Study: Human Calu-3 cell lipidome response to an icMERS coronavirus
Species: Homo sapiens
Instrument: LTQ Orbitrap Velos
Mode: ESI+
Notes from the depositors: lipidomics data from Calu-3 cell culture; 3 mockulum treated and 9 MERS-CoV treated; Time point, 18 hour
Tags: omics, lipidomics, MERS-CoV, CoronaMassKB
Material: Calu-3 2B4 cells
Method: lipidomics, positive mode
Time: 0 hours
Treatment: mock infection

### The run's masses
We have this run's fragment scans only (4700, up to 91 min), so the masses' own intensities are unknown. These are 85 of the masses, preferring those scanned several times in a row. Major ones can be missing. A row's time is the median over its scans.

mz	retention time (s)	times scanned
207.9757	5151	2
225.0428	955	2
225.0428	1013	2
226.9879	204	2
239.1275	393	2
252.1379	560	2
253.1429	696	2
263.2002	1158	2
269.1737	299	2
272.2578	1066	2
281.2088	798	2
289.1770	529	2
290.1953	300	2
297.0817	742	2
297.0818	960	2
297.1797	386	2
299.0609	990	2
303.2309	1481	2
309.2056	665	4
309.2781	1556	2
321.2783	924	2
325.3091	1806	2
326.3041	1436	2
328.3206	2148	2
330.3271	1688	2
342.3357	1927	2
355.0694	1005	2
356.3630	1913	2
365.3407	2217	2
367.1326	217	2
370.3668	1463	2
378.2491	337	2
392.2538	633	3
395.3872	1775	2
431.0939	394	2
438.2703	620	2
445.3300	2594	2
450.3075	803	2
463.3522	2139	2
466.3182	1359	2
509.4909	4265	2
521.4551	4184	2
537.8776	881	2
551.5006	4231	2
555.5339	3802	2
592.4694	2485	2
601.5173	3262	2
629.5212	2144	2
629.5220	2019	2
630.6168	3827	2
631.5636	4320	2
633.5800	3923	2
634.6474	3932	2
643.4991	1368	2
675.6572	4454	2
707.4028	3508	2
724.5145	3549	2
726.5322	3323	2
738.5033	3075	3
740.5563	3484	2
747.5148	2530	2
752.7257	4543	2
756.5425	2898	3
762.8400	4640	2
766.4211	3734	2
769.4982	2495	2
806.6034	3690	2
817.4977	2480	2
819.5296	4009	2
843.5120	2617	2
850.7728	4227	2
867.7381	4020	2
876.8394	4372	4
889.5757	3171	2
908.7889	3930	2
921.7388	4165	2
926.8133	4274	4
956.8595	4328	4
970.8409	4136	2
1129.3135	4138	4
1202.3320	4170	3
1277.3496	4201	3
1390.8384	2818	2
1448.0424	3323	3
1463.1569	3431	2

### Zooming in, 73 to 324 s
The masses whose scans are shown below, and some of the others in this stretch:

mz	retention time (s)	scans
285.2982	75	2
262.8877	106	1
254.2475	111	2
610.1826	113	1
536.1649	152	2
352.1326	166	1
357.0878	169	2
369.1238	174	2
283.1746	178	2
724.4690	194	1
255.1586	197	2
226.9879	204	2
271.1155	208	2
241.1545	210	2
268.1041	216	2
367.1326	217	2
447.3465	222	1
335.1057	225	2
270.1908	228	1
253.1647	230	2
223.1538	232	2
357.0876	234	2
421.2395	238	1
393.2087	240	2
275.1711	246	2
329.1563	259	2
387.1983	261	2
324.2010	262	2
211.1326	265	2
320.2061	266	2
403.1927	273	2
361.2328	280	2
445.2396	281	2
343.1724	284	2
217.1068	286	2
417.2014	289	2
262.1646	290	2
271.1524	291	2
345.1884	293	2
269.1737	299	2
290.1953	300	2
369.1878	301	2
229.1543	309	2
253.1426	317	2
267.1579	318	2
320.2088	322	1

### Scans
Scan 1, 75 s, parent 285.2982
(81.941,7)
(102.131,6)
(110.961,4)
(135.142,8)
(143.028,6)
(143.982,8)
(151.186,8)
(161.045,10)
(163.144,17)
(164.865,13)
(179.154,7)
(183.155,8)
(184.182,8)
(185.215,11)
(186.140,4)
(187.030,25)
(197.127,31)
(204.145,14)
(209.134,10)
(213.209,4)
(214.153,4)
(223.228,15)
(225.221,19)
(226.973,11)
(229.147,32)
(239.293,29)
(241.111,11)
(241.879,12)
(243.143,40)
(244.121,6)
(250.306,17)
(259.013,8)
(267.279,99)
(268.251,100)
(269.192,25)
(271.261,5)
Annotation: Neutral losses: CH2O2 to 239.293.

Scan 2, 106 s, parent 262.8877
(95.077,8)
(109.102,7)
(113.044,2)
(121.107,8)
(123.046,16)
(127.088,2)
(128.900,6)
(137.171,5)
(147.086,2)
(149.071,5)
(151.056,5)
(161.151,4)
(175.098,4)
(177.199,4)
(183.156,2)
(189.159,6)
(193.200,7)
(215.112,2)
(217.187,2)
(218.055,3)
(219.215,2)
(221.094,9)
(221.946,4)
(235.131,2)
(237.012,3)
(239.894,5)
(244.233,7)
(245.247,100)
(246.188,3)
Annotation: Reads as inorganic or metal-containing ion. A better scan would help confirm this. Estimated probability 0.78.

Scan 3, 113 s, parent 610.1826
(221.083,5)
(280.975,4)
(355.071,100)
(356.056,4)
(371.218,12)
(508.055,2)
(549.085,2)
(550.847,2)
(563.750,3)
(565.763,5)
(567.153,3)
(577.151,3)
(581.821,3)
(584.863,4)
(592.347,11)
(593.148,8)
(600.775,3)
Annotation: Reads as siloxane background ion. A better scan would help confirm this. Estimated probability 0.93.

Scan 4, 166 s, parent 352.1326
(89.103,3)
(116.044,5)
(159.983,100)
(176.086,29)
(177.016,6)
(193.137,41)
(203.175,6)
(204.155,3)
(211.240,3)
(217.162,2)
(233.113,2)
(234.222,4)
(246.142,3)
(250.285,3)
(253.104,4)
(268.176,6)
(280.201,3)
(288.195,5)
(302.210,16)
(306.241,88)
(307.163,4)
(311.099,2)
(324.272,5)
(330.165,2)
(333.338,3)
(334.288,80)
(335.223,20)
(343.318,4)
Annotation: The ion is C16H22N3O4S+. A better scan would help confirm this. Much of the strong signal is not assigned to this ion.

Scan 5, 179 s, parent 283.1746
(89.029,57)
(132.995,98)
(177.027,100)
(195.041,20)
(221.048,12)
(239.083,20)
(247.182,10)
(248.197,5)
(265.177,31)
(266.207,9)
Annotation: The ion is C12H27O7+. A better scan would help confirm this. Much of the strong signal is not assigned to this ion.

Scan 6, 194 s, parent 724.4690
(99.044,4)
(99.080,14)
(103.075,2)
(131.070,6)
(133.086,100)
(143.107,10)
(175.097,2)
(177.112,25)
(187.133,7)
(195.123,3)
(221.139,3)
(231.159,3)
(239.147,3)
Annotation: Tentative composition C32H70NO16+. Estimated probability 0.65.
Ranked candidates for C32H66O16 [M+NH4]+: 0.16 OCCOCCOCCOCCOCCOCCOCCOCCCCOCCOCCOCCOCCOCCOCCOCCO (in silico) | 0.84 none of these
Peaks: 187.133 = C10H19O3+ | 177.112 = C8H17O4+ | 143.107 = C8H15O2+ | 133.086 = C6H13O3+ | 131.070 = C6H11O3+ | 99.080 = C6H11O+ | 99.044 = C5H7O2+

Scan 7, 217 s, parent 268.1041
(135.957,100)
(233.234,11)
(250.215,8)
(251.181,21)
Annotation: Tentative composition C10H14N5O4+. A better scan would help confirm this. Much of the strong signal is not assigned to this ion.

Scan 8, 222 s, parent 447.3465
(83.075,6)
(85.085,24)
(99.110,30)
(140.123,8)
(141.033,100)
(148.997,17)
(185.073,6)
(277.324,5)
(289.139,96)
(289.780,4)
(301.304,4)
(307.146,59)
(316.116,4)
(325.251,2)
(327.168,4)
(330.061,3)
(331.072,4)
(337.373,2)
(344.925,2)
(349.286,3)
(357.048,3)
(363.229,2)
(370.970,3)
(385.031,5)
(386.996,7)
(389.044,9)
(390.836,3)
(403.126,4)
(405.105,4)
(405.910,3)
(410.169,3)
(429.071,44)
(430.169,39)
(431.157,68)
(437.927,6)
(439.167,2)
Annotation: Tentative composition C28H47O4+. Much of the strong signal is not assigned to this ion.

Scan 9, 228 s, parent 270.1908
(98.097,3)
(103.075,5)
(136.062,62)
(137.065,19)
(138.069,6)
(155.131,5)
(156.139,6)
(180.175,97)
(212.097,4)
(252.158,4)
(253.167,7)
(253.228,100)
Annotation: Tentative composition C11H28NO6+. Another ion of the same compound would help confirm this.

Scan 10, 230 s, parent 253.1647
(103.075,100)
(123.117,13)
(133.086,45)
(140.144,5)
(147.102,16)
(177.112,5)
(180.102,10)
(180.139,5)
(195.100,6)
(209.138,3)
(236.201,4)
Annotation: Tentatively 2,5,8,11,14-Pentaoxahexadecan-16-ol, COCCOCCOCCOCCOCCO (C11H24O6, [M+H]+). Estimated probability 0.61.
Ranked candidates for C11H24O6 [M+H]+: 0.61 2,5,8,11,14-Pentaoxahexadecan-16-ol, COCCOCCOCCOCCOCCO | 0.39 none of these
Peaks: 177.112 = C8H17O4+ (C3H8O2 lost) | 147.102 = C7H15O3+ | 133.086 = C6H13O3+ | 123.117 = C9H15+ | 103.075 = C5H11O2+

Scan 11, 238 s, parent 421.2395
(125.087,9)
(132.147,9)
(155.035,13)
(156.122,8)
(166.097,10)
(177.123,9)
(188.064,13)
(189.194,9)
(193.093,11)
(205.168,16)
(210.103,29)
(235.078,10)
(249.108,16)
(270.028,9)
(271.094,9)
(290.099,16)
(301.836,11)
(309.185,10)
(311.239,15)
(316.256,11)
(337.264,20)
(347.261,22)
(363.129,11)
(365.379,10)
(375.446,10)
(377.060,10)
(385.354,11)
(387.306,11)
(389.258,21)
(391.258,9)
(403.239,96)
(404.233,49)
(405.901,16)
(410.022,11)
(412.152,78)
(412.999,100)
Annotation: By mass alone: 166.097 C8H12N3O+, 155.035 C7H7O4+.

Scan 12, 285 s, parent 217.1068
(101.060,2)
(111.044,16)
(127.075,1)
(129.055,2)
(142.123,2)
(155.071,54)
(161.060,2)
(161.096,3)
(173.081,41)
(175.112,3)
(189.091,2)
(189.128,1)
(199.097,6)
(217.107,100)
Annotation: Tentative composition C10H17O5+. This spectrum alone may not be enough to confirm it. Estimated probability 0.71.
Ranked candidates: 0.27 Lactone G (AA-DEG), O=C1CCCCC(=O)OCCOCCO1 as [M+H]+ | 0.11 bis(2-hydroxyethyl) hexanedioate, O=C(CCCCC(=O)OCCO)OCCO as [M+H-H2O]+ | 0.62 none of these
Peaks: 217.107 = C10H17O5+ precursor | 199.097 = C10H15O4+ (H2O lost) | 173.081 = C8H13O4+ (C2H4O lost) | 155.071 = C8H11O3+ (C2H6O2 lost) | 111.044 = C6H7O2+

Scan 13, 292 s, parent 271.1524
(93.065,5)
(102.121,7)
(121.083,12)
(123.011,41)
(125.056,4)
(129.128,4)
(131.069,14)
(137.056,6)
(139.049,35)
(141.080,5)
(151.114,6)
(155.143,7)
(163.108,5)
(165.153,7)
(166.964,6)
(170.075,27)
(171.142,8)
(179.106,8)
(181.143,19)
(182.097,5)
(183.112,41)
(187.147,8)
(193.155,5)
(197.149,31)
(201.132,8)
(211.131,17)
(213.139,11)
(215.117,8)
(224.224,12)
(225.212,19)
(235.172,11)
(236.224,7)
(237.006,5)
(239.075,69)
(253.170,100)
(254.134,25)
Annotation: Neutral losses: C2H4O2 to 211.131. By mass alone: 155.143 C10H19O+.

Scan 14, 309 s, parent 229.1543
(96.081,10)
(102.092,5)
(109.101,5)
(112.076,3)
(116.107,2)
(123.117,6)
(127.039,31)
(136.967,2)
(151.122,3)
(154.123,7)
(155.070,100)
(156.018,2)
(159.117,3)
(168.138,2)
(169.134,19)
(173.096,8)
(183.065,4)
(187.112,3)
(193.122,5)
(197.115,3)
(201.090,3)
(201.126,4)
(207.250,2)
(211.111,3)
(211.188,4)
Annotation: The ion is C11H21N2O3+. A better scan would help confirm this. Estimated probability 0.91.
Peaks: 169.134 = C9H17N2O+ (C2H4O2 lost) | 155.070 = C8H11O3+ (C3H10N2 lost) | 154.123 = C9H16NO+ (C2H5NO2 lost) | 127.039 = C6H7O3+ | 123.117 = C9H15+ | 109.101 = C8H13+ | 102.092 = C5H12NO+ | 96.081 = C6H10N+

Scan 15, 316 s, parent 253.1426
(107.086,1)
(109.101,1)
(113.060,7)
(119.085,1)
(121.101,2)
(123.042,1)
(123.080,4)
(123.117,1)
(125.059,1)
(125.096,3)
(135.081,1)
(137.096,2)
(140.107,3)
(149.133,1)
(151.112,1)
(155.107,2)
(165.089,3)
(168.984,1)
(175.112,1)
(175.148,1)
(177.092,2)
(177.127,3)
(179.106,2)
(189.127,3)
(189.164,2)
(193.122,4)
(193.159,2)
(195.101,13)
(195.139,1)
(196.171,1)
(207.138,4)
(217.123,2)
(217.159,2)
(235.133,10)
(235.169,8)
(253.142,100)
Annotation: Neutral losses: H2O to 235.133, CH2O2 to 207.138, C2H4O2 to 193.122, CH2O2 + H2O to 189.127. By mass alone: 155.107 C9H15O2+, 149.133 C11H17+, 135.081 C9H11O+, 123.117 C9H15+, 123.080 C8H11O+, 121.101 C9H13+, 119.085 C9H11+, 113.060 C6H9O2+, 109.101 C8H13+, 107.086 C8H11+.

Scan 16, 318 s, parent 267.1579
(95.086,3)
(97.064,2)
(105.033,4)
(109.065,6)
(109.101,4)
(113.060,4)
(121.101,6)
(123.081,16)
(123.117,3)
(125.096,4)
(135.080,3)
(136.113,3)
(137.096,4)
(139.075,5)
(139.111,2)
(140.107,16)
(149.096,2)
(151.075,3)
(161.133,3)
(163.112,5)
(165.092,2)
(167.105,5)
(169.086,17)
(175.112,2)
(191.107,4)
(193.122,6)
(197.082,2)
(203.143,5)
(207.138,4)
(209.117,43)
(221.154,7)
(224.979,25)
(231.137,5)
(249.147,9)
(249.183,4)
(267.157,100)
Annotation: Neutral losses: 2 H2O to 231.137, CH2O2 to 221.154, CH2O2 + H2O to 203.143, C6H10O4 to 121.101. By mass alone: 163.112 C11H15O+, 161.133 C12H17+, 136.113 C9H14N+, 123.117 C9H15+, 123.081 C8H11O+, 121.101 C9H13+, 113.060 C6H9O2+, 109.101 C8H13+, 95.086 C7H11+.

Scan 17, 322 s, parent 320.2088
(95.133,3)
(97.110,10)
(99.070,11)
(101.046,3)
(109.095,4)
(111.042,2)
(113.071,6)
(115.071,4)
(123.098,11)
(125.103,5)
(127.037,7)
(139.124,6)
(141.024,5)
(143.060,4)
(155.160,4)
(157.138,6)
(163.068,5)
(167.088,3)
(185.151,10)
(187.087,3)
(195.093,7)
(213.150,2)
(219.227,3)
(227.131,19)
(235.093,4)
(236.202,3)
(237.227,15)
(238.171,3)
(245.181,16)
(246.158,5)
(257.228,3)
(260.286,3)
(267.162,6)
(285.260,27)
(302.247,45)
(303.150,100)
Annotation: By mass alone: 139.124 C8H15N2+, 113.071 C5H9N2O+.

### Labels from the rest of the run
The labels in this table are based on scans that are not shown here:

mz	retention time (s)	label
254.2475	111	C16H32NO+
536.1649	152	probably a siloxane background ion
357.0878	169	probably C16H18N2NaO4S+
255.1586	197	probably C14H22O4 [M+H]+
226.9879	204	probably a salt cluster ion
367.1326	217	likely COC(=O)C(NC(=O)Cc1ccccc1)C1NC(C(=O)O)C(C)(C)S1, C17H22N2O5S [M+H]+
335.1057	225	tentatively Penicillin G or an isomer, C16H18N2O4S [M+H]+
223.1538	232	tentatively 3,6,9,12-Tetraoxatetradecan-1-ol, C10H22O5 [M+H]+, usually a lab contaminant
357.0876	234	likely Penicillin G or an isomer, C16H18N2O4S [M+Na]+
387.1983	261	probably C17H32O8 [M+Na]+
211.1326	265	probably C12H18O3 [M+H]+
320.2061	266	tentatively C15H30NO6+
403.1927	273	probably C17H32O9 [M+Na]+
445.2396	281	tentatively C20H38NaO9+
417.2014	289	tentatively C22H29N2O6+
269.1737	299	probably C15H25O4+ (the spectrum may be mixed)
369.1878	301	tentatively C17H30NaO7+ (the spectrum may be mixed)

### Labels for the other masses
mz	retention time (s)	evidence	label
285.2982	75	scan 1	unassigned
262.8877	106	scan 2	probably an inorganic or metal-containing ion
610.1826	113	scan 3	probably a siloxane background ion
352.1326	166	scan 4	probably C16H22N3O4S+ (the spectrum may be mixed)
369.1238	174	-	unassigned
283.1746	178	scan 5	probably C12H27O7+ (the spectrum may be mixed)
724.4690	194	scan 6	tentatively C32H70NO16+, in a PEG-type series, so probably a contaminant
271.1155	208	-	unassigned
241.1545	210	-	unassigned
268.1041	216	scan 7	tentatively C10H14N5O4+ (the spectrum may be mixed)
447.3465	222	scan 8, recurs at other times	tentatively C28H47O4+ (the spectrum may be mixed) (perhaps background, or a peak's tail)
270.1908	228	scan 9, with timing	probably [M+NH4]+ of the molecule that gives 253.1647 (tentatively 2,5,8,11,14-Pentaoxahexadecan-16-ol), usually a lab contaminant
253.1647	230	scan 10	tentatively 2,5,8,11,14-Pentaoxahexadecan-16-ol, C11H24O6 [M+H]+, usually a lab contaminant
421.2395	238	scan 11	unassigned
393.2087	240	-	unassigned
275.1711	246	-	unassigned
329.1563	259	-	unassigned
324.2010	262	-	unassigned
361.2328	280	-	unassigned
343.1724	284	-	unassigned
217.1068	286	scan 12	tentatively C10H17O5+
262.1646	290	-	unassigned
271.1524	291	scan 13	unassigned
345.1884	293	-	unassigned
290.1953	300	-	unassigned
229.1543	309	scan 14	probably C11H21N2O3+
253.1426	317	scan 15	unassigned
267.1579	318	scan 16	unassigned
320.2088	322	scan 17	unassigned

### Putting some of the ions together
- At 230 s, 2 masses probably come from one molecule, tentatively 2,5,8,11,14-Pentaoxahexadecan-16-ol (C11H24O6), usually a lab contaminant: 253.1647 [M+H]+ and 270.1908 [M+NH4]+.